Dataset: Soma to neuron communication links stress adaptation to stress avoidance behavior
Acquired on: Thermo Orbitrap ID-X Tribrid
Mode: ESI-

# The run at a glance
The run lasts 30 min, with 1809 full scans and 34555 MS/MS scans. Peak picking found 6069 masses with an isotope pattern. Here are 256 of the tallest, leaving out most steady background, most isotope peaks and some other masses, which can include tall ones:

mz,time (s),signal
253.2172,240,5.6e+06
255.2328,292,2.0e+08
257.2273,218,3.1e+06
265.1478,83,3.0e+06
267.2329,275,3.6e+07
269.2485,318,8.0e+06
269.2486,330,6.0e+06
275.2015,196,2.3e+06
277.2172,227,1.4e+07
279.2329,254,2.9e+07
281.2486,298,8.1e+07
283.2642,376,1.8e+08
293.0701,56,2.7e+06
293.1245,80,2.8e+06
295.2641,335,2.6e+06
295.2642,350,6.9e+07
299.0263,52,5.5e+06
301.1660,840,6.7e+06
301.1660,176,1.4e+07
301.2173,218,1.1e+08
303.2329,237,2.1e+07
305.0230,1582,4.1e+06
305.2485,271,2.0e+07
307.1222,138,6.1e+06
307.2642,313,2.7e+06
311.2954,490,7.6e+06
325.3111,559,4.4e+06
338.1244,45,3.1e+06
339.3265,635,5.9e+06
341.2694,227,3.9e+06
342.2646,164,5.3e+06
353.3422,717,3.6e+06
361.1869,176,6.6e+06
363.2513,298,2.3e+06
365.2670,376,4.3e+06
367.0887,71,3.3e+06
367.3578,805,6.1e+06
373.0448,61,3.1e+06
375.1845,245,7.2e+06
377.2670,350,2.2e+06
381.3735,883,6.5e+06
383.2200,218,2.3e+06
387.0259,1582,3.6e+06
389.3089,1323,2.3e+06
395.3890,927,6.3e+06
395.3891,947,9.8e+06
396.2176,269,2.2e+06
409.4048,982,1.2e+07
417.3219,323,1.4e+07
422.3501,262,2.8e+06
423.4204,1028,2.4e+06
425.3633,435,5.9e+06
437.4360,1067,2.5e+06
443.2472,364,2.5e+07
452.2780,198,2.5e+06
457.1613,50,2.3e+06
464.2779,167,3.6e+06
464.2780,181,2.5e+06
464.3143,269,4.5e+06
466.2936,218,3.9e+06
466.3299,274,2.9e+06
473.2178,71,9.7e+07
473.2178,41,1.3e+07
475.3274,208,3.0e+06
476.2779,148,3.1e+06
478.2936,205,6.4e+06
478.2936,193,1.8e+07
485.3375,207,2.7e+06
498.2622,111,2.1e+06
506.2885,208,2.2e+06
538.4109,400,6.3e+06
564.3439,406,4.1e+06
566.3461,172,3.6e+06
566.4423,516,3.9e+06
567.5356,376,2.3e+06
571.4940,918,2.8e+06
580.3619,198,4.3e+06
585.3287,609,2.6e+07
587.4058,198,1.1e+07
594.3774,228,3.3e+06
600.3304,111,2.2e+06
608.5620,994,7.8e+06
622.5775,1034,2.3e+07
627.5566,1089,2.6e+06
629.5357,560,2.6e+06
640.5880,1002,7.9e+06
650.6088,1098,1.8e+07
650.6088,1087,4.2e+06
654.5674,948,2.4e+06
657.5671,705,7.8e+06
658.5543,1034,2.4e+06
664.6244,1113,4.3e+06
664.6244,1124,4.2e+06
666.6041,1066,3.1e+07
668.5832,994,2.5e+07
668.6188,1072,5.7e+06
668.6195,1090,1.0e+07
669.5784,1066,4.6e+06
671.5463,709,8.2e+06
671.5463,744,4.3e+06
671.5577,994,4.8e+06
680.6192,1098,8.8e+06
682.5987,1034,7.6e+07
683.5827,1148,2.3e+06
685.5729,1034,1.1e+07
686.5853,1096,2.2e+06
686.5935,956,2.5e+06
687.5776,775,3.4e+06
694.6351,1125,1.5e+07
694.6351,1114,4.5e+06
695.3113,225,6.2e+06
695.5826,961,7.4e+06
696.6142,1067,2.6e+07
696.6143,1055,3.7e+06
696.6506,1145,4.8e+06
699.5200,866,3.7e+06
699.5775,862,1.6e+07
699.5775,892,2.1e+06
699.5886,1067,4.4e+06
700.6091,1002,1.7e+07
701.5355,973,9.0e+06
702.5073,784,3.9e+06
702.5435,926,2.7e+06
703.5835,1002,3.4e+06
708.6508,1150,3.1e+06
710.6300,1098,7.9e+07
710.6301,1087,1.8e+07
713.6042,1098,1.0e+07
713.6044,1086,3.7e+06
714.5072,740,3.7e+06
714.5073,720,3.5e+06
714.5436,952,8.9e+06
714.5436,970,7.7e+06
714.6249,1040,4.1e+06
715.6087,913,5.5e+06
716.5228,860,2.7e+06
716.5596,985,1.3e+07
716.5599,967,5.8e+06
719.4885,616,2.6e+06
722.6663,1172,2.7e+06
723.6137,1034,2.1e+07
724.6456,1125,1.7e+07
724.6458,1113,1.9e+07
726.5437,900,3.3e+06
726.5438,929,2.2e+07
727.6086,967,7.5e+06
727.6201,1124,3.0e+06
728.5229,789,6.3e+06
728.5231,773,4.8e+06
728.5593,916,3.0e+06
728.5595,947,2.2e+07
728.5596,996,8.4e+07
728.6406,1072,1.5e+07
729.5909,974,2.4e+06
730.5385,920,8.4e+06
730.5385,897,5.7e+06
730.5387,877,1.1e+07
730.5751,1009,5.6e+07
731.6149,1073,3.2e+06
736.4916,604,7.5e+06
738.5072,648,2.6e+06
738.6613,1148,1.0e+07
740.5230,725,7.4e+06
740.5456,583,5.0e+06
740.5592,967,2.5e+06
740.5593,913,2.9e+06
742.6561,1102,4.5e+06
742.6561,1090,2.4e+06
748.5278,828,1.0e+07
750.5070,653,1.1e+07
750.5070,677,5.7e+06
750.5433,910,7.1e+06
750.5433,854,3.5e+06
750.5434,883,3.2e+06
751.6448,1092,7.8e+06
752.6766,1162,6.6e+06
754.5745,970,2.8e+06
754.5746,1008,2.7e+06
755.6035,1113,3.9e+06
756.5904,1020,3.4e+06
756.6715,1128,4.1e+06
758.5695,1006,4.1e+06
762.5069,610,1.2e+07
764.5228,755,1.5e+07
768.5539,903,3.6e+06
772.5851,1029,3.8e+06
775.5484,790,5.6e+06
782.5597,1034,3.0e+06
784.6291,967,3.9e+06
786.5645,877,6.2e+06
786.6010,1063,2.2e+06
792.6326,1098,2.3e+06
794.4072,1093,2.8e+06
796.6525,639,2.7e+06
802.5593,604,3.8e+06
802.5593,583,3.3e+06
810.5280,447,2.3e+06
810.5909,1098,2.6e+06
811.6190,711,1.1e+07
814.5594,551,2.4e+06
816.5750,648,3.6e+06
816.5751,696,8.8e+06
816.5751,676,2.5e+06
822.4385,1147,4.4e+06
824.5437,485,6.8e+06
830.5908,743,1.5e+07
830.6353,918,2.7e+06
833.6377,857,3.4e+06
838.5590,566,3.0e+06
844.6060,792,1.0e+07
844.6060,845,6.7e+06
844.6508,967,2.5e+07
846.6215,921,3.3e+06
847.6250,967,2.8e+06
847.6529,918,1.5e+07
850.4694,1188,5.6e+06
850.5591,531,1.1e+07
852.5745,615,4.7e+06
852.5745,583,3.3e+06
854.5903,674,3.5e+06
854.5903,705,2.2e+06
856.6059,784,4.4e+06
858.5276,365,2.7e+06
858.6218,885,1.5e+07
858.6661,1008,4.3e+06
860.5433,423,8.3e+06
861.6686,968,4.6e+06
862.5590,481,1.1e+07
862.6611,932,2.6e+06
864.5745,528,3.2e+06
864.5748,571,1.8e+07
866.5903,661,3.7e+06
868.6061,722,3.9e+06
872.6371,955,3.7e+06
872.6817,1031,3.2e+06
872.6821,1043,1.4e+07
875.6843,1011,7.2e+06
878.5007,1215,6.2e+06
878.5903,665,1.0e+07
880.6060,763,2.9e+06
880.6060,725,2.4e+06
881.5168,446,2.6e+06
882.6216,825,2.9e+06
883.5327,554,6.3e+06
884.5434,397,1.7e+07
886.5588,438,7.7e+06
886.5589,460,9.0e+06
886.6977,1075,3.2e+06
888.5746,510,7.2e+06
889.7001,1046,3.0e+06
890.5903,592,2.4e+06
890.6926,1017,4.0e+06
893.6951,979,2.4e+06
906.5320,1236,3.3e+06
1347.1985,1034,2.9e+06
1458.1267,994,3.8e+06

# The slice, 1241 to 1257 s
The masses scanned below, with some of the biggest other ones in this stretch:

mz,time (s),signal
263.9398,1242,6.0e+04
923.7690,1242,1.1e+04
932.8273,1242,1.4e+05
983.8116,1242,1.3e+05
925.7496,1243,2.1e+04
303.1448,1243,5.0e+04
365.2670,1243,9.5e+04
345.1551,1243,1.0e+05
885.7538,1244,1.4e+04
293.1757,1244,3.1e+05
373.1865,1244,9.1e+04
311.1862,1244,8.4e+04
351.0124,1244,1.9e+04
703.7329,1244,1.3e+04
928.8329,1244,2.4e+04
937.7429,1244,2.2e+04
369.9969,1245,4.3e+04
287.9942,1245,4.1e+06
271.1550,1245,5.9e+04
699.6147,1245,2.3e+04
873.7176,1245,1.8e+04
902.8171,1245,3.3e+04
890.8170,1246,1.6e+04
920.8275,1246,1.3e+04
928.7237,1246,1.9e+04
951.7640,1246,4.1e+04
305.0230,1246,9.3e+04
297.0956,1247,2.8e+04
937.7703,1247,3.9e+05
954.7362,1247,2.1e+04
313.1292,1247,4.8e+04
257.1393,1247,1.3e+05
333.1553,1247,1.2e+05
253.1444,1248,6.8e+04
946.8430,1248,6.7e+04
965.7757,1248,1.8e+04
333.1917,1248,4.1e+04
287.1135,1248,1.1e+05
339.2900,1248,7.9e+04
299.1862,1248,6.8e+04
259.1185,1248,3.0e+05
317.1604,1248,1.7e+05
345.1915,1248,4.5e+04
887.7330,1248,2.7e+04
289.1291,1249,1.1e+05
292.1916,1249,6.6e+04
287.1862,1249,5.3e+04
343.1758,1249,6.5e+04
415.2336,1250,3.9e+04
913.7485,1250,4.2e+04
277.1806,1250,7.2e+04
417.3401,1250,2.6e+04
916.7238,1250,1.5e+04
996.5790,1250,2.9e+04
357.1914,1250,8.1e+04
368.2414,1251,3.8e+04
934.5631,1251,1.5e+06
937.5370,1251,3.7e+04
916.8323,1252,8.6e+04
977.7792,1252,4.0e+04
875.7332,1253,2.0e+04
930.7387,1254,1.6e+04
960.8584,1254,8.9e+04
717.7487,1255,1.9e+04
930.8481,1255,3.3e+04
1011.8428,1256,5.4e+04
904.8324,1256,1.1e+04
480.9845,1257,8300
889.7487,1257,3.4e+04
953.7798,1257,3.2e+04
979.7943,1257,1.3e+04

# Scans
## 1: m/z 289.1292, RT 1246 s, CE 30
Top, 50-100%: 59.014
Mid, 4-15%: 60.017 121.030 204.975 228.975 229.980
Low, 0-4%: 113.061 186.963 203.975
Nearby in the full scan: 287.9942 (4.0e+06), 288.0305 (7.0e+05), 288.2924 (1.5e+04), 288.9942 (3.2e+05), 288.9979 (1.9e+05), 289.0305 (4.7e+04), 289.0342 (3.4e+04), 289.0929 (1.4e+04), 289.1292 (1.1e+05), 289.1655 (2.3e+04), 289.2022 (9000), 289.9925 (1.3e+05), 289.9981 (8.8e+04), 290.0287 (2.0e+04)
Tentative composition C13H21O7-. This ion alone may not settle the call. Estimated probability 0.82. The spectrum may be mixed.
Peak assignments:
  59.014: C2H3O2-
  121.030: C7H5O2-

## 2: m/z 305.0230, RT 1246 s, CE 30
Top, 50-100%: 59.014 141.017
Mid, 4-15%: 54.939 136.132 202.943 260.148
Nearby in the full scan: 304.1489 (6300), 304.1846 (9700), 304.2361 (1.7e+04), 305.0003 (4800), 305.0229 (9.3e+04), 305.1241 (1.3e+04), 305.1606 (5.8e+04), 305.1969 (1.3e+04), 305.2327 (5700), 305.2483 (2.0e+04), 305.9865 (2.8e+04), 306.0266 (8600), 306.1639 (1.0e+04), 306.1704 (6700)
Likely salt cluster ion: C8H12O8Na3-. A better scan would help confirm this. Estimated probability 0.95. The spectrum may be mixed.

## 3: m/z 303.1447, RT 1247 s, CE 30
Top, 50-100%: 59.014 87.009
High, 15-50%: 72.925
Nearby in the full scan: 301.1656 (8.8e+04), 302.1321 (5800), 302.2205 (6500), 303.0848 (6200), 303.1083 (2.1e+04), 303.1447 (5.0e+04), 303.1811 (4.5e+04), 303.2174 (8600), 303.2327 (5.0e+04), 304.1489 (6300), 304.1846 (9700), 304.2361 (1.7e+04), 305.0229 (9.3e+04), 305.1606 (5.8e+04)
Tentative composition C14H23O7-. Estimated probability 0.87. The spectrum may be mixed.
Peak assignments:
  59.014: C2H3O2-
  87.009: C3H3O3-

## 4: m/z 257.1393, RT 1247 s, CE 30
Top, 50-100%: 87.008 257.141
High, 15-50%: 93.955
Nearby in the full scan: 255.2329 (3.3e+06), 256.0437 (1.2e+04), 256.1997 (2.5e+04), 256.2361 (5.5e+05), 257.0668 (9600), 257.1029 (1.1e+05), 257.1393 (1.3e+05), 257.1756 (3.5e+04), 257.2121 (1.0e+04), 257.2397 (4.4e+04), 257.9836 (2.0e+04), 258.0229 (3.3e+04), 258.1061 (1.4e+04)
Ion formula C13H21O5-; adduct and structure open. A better scan would help confirm this. Estimated probability 0.95. The spectrum may be mixed.
Peak assignments:
  87.008: C3H3O3-
  257.141: C13H21O5- (precursor)

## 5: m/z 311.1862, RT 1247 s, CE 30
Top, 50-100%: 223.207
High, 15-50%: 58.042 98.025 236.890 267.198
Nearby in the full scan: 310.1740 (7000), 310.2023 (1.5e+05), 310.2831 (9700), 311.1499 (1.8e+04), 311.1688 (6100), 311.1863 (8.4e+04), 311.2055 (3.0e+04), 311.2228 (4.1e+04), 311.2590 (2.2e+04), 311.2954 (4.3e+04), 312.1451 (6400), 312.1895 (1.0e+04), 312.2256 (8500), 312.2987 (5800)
Ion C17H27O5-, likely [M-H]- of C17H28O5; structure open. Estimated probability 0.72. The spectrum may be mixed.
Candidates for C17H28O5 [M-H]-, with the chance of each:
  COC(C)(C)CCCC(C)CC=C(C(=O)O)C(C)=CC(=O)O, p=0.36
  5-oxo-2-(1-oxododecan-2-yl)oxolane-2-carboxylic acid, CCCCCCCCCCC(C=O)C1(C(=O)O)CCC(=O)O1, p=0.03
  other, p=0.61
Peak assignments:
  223.207: C15H27O- (C2O4 lost)

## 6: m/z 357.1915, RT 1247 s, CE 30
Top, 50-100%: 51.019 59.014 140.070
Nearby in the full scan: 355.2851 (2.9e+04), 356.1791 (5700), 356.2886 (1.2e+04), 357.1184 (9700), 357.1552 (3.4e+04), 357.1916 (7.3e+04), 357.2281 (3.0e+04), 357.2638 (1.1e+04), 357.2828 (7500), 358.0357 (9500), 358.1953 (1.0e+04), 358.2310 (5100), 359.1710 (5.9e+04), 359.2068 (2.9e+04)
Tentative composition C18H29O7-. Much of the strong signal is not assigned to this ion. The spectrum may be mixed.

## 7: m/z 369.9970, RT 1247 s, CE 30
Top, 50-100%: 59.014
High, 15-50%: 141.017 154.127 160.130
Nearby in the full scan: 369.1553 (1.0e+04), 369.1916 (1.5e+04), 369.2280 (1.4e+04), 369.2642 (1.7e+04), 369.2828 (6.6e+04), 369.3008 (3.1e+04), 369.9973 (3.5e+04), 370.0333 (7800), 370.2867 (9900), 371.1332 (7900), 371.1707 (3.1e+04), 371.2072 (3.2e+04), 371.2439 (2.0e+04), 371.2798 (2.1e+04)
Tentatively Batabulin, COc1ccc(NS(=O)(=O)c2c(F)c(F)c(F)c(F)c2F)cc1F or a related isomer (C13H7F6NO3S, [M-H]-). Estimated probability 0.54. The spectrum may be mixed.
Candidates for C13H7F6NO3S [M-H]-, with the chance of each:
  Batabulin, COc1ccc(NS(=O)(=O)c2c(F)c(F)c(F)c(F)c2F)cc1F, p=0.32
  other, p=0.68
Peak assignments:
  59.014: C2H3O2-

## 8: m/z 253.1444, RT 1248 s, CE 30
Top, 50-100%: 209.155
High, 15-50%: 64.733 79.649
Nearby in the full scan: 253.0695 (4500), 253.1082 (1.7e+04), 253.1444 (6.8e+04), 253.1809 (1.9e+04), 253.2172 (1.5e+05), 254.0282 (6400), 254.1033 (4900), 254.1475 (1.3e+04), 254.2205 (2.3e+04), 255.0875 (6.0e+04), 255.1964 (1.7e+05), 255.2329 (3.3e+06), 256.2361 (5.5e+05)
Ion formula C14H21O4-; adduct and structure open. A better scan would help confirm this. Estimated probability 0.98. The spectrum may be mixed.
Candidates for C14H22O4 [M-H]-, with the chance of each:
  C=C1C(=O)OC(CCCCCCCC)C1C(=O)O, p=0.23
  4-methyl-2-octyl-5-oxo-2H-furan-3-carboxylic acid, CCCCCCCCC1OC(=O)C(C)=C1C(=O)O, p=0.05
  other, p=0.72
Peak assignments:
  209.155: C13H21O2- (CO2 lost)

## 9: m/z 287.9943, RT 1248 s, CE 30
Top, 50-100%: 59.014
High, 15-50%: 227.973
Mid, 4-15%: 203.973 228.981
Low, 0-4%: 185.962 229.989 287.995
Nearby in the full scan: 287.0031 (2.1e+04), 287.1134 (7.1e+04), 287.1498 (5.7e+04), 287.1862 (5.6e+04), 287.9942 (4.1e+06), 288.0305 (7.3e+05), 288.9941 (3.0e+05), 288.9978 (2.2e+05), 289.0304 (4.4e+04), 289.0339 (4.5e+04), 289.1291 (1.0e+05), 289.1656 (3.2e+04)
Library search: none. Candidate ion formulas, none certain: C8H8N3O5P2-, score 0.56. Top candidate: [M-H]- of C8H9N3O5P2. If C8H8N3O5P2-: assigned ions: 227.973 C6H4N3O3P2-, 203.973 C4H4N3O3P2-, 59.014 C2H3O2-. Mass differences fit C2H4O2 to 227.973.

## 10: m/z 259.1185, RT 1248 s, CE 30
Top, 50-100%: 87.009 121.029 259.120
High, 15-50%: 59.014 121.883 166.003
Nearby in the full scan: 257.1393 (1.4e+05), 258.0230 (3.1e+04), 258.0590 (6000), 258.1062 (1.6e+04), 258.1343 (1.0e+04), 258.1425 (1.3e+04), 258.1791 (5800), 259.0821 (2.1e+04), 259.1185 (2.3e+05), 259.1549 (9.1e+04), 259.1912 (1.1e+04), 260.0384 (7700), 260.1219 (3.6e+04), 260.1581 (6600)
Tentative composition C12H19O6-. Estimated probability 0.86.
Candidates for C12H20O6 [M-H]-, with the chance of each:
  8-[(2S,4S)-2,4-dihydroxy-3-oxooxolan-2-yl]octanoic acid, O=C(O)CCCCCCCC1(O)OCC(O)C1=O, p=0.09
  2,4-dihydroxy-2,4-dimethyl-3,5-dioxodecanoic acid, CCCCCC(=O)C(C)(O)C(=O)C(C)(O)C(=O)O, p=0.03
  1-(6-acetyl-3,4,5-trimethoxyoxan-2-yl)ethanone, COC1C(C(C)=O)OC(C(C)=O)C(OC)C1OC, p=0.03
  other, p=0.85
Peak assignments:
  59.014: C2H3O2-
  87.009: C3H3O3-
  121.029: C7H5O2-
  259.120: C12H19O6- (precursor)

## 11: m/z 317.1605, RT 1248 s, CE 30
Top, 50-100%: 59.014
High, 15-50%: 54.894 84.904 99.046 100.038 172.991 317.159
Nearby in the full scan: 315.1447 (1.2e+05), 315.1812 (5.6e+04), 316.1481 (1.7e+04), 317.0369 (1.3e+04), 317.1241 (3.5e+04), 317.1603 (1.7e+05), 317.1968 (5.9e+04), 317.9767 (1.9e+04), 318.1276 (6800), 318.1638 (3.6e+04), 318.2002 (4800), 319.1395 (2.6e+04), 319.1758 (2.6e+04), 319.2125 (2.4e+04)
Ion formula C15H25O7-; adduct and structure open. A better scan would help confirm this. Estimated probability 0.96.
Peak assignments:
  59.014: C2H3O2-
  99.046: C5H7O2-
  317.159: C15H25O7- (precursor)

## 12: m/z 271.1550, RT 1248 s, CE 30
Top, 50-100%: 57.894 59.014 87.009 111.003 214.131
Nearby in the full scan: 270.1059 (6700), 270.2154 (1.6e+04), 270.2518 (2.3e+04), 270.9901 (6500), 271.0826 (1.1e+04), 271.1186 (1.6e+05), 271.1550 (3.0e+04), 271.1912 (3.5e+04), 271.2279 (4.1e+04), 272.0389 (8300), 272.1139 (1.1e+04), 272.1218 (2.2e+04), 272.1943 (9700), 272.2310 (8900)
Tentative composition C14H23O5-. A better scan would help confirm this. The spectrum may be mixed.

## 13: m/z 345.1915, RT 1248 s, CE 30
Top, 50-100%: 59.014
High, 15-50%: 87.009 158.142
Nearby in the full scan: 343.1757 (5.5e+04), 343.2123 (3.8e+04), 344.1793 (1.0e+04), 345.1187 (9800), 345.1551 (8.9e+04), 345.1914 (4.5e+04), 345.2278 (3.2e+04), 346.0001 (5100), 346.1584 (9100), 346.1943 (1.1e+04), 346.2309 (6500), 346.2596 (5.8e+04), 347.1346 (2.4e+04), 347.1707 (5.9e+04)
Tentative composition C17H29O7-. Estimated probability 0.78. The spectrum may be mixed.
Peak assignments:
  59.014: C2H3O2-
  87.009: C3H3O3-

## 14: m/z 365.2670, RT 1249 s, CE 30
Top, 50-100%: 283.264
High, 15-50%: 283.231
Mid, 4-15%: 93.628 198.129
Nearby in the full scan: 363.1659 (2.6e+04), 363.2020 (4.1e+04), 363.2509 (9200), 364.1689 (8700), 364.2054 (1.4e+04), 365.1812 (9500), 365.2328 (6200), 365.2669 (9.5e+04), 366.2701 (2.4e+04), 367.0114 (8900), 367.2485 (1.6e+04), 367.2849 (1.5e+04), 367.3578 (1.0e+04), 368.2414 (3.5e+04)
Tentative composition C20H38NaO4-. This ion alone may not settle the call. Estimated probability 0.84.
Peak assignments:
  283.264: C18H35O2- (C2H3NaO2 lost)

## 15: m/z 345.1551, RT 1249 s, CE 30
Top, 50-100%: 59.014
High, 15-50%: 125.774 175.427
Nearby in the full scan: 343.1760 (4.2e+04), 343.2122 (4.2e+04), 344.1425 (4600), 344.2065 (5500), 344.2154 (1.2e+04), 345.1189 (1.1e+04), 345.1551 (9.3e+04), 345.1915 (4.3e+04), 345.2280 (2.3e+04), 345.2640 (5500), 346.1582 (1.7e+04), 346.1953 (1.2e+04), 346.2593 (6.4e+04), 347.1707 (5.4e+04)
Ion formula C16H25O8-; adduct and structure open. A better scan would help confirm this. Estimated probability 0.95.
Peak assignments:
  59.014: C2H3O2-

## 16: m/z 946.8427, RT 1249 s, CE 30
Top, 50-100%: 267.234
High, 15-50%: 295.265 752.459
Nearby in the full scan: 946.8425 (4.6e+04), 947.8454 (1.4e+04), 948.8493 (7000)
Tentative composition C59H112NO7-. A better scan would help confirm this. Estimated probability 0.79.
Peak assignments:
  267.234: C17H31O2-
  295.265: C19H35O2-

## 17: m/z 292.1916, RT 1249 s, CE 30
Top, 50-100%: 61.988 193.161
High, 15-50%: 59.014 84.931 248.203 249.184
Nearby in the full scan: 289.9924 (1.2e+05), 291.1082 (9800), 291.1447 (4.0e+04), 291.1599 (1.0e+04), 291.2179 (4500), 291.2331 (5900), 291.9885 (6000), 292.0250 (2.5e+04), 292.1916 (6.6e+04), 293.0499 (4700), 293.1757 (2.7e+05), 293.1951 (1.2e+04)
Ion formula C17H26NO3-; adduct and structure open. A better scan would help confirm this. Estimated probability 0.91.
Peak assignments:
  59.014: C2H3O2-
  193.161: C13H21O- (C4H5NO2 lost)
  248.203: C16H26NO- (CO2 lost)

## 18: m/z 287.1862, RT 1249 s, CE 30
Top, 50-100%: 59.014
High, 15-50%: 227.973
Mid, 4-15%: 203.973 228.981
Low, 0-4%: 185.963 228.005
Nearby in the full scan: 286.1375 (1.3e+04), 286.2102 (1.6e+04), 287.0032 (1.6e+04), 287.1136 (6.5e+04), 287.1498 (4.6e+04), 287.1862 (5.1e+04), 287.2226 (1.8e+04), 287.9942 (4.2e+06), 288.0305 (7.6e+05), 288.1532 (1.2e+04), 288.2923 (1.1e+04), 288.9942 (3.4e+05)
Tentative composition C15H27O5-. This ion alone may not settle the call. Estimated probability 0.76. The spectrum may be mixed.
Peak assignments:
  59.014: C2H3O2-

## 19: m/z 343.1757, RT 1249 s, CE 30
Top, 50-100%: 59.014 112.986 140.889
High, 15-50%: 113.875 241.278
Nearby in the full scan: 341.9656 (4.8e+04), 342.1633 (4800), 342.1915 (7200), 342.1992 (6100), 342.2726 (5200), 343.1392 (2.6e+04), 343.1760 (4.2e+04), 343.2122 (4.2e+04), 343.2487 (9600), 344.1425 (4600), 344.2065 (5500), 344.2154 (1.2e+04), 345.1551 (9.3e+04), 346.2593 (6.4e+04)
Tentative composition C17H27O7-. Much of the strong signal is not assigned to this ion. The spectrum may be mixed.

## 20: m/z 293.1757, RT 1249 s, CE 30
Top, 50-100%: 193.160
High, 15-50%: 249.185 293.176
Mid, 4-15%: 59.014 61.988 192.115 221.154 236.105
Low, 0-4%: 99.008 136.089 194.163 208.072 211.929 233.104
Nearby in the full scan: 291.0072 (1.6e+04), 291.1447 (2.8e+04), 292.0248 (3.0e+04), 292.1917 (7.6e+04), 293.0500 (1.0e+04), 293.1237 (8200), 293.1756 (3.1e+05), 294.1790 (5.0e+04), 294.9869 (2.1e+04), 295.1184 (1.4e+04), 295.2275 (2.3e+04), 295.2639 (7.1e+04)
Ion C17H25O4-, likely [M-H]- of C17H26O4; structure open. Estimated probability 0.83.
Peak assignments:
  59.014: C2H3O2-
  192.115: C12H16O2-•
  193.160: C13H21O-
  221.154: C14H21O2- (C3H4O2 lost)
  293.176: C17H25O4- (precursor)

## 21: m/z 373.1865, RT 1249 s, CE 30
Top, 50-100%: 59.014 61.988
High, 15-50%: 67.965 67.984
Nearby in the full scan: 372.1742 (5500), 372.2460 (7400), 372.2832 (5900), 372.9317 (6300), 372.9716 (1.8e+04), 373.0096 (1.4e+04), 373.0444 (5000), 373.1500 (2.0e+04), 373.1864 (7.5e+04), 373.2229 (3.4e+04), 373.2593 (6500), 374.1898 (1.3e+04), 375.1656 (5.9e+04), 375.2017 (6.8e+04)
Tentative composition C18H29O8-. A better scan would help confirm this. Much of the strong signal is not assigned to this ion. The spectrum may be mixed.

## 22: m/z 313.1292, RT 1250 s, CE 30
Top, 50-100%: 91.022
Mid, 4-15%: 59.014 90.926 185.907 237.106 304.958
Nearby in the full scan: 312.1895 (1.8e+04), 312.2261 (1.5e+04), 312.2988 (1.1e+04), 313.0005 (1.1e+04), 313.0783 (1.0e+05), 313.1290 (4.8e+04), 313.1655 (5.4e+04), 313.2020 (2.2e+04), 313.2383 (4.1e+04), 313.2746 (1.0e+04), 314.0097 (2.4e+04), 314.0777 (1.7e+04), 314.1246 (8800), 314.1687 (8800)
Tentative composition C15H21O7-. This ion alone may not settle the call. Much of the strong signal is not assigned to this ion. The spectrum may be mixed.

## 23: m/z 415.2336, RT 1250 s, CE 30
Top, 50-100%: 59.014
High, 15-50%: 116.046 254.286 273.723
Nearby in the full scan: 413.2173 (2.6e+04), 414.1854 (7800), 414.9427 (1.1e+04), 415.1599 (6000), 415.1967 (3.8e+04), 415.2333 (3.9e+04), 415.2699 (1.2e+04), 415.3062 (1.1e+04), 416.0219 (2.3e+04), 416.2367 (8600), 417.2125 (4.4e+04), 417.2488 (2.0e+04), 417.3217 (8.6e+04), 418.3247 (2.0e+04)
Ion formula C21H35O8-; adduct and structure open. A better scan would help confirm this. Estimated probability 0.97. The spectrum may be mixed.
Peak assignments:
  59.014: C2H3O2-

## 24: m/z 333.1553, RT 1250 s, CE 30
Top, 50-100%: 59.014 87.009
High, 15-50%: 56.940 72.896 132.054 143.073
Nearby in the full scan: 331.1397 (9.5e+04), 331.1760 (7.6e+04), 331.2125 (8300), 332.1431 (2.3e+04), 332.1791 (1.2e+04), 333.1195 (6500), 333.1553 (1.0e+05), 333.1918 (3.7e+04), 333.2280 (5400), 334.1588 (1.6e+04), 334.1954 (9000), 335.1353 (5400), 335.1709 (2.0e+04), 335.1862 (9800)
Tentative composition C15H25O8-. A better scan would help confirm this. Estimated probability 0.90.
Peak assignments:
  59.014: C2H3O2-
  87.009: C3H3O3-

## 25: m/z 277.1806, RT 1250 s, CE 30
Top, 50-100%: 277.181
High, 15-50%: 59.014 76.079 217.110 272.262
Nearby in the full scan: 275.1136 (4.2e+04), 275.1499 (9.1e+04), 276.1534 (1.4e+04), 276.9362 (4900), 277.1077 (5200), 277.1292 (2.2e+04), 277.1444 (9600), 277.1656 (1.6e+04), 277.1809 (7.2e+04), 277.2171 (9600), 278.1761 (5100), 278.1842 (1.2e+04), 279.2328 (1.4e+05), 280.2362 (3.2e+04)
Ion formula C17H25O3-; adduct and structure open.

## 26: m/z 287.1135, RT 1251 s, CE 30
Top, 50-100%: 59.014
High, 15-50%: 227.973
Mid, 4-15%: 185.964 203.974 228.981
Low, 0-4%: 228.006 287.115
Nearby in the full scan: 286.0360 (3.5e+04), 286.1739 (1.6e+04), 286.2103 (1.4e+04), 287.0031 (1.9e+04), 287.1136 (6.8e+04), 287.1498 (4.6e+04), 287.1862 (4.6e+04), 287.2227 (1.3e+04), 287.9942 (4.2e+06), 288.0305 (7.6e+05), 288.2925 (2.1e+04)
Tentative composition C13H19O7-. Estimated probability 0.56. The spectrum may be mixed.
Peak assignments:
  59.014: C2H3O2-
  287.115: C13H19O7- (precursor)

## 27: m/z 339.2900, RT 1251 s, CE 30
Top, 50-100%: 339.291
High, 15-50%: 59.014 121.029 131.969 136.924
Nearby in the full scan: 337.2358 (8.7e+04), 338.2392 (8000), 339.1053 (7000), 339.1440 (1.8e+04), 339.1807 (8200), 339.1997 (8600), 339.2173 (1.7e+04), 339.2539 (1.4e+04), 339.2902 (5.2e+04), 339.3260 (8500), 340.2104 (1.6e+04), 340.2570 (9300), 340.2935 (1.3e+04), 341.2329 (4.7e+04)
Tentative composition C21H39O3-. The spectrum may be mixed.

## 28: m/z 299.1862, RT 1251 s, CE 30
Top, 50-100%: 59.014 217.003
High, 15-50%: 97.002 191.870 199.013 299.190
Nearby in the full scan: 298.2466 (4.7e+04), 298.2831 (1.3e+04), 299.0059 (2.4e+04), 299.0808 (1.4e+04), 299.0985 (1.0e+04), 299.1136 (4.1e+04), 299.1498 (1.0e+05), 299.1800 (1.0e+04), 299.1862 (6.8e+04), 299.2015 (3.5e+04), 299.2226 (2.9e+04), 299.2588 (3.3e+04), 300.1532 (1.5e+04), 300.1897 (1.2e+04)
Tentative composition C16H27O5-. A better scan would help confirm this. The spectrum may be mixed.

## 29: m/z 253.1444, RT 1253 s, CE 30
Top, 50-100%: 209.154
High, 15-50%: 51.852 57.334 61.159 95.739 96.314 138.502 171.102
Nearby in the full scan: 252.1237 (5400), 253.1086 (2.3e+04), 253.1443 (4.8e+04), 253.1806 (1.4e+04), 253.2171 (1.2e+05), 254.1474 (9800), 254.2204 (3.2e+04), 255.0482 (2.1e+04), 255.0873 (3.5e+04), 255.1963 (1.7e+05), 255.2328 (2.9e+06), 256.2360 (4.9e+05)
Ion C14H21O4-, likely [M-H]- of C14H22O4; structure open. The spectrum may be mixed.

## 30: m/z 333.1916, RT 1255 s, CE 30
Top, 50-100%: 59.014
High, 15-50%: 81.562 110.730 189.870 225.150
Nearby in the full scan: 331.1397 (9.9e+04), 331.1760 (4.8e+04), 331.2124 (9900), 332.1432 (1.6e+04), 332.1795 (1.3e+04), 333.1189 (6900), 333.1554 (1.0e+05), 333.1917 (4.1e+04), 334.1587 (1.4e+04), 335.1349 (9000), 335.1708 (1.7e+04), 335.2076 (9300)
Tentative composition C16H29O7-. Estimated probability 0.90. The spectrum may be mixed.
Peak assignments:
  59.014: C2H3O2-
  225.150: C13H21O3-

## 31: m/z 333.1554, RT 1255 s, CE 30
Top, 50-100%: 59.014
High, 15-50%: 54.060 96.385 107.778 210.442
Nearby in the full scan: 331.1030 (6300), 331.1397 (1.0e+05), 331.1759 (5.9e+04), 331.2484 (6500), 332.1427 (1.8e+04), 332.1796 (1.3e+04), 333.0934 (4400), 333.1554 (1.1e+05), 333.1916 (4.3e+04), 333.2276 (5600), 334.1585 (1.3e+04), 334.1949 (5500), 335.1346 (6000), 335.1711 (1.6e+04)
Tentative composition C15H25O8-. A better scan would help confirm this. Much of the strong signal is not assigned to this ion.

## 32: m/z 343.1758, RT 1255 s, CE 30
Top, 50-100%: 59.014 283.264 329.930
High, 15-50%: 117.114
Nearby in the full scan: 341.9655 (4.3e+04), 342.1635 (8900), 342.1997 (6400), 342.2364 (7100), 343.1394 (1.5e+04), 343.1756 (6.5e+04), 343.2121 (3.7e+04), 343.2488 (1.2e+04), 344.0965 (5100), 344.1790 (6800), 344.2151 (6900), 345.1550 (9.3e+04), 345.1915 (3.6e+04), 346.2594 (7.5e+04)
Tentative composition C17H27O7-.

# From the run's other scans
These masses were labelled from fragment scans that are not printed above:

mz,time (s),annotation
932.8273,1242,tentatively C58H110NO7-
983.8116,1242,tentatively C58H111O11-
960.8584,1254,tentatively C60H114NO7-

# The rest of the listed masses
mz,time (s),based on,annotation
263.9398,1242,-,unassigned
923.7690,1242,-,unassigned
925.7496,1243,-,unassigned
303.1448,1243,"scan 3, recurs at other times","tentatively C14H23O7- (the spectrum may be mixed) (perhaps background, or a peak's tail)"
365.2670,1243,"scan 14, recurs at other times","tentatively C20H38NaO4- (perhaps background, or a peak's tail)"
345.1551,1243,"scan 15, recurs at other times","probably C16H25O8- (perhaps background, or a peak's tail)"
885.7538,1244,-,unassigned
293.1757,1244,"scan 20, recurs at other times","probably C17H26O4 [M-H]- (perhaps background, or a peak's tail)"
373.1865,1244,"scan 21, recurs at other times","tentatively C18H29O8- (the spectrum may be mixed) (perhaps background, or a peak's tail)"
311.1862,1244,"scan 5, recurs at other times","probably C17H28O5 [M-H]- (the spectrum may be mixed) (perhaps background, or a peak's tail)"
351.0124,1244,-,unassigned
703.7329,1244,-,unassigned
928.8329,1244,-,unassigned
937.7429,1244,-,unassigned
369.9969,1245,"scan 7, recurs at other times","tentatively Batabulin or an isomer, C13H7F6NO3S [M-H]- (the spectrum may be mixed) (perhaps background, or a peak's tail)"
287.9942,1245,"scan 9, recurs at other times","unassigned (perhaps background, or a peak's tail)"
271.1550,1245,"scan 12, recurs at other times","tentatively C14H23O5- (the spectrum may be mixed) (perhaps background, or a peak's tail)"
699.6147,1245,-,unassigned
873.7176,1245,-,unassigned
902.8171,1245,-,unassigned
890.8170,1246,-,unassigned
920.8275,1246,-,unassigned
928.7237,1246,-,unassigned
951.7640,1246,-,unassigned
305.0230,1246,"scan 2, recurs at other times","probably a salt cluster ion (perhaps background, or a peak's tail)"
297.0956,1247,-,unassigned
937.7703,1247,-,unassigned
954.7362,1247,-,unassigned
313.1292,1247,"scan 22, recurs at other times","tentatively C15H21O7- (the spectrum may be mixed) (perhaps background, or a peak's tail)"
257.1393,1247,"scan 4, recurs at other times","probably C13H21O5- (the spectrum may be mixed) (perhaps background, or a peak's tail)"
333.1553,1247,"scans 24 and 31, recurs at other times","tentatively C15H25O8- (perhaps background, or a peak's tail)"
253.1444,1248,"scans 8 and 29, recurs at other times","probably C14H22O4 [M-H]- (the spectrum may be mixed) (perhaps background, or a peak's tail)"
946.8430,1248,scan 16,tentatively C59H112NO7-
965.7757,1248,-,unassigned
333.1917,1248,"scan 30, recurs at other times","tentatively C16H29O7- (the spectrum may be mixed) (perhaps background, or a peak's tail)"
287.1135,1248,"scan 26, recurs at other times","tentatively C13H19O7- (the spectrum may be mixed) (perhaps background, or a peak's tail)"
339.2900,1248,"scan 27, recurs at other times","tentatively C21H39O3- (the spectrum may be mixed) (perhaps background, or a peak's tail)"
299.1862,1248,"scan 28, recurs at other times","tentatively C16H27O5- (the spectrum may be mixed) (perhaps background, or a peak's tail)"
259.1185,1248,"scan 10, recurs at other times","tentatively C12H19O6- (perhaps background, or a peak's tail)"
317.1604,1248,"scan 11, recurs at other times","probably C15H25O7- (perhaps background, or a peak's tail)"
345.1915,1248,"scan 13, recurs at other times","tentatively C17H29O7- (the spectrum may be mixed) (perhaps background, or a peak's tail)"
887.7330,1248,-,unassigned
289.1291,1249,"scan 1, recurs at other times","tentatively C13H21O7- (the spectrum may be mixed) (perhaps background, or a peak's tail)"
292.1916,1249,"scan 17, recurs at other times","probably C17H26NO3- (perhaps background, or a peak's tail)"
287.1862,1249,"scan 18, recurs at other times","tentatively C15H27O5- (the spectrum may be mixed) (perhaps background, or a peak's tail)"
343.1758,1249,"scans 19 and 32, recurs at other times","tentatively C17H27O7- (the spectrum may be mixed) (perhaps background, or a peak's tail)"
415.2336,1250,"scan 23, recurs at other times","probably C21H35O8- (the spectrum may be mixed) (perhaps background, or a peak's tail)"
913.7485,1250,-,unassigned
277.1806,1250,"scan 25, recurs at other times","probably C17H25O3- (perhaps background, or a peak's tail)"
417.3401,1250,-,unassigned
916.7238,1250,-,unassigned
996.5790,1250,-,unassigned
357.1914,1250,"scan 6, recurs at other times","tentatively C18H29O7- (the spectrum may be mixed) (perhaps background, or a peak's tail)"
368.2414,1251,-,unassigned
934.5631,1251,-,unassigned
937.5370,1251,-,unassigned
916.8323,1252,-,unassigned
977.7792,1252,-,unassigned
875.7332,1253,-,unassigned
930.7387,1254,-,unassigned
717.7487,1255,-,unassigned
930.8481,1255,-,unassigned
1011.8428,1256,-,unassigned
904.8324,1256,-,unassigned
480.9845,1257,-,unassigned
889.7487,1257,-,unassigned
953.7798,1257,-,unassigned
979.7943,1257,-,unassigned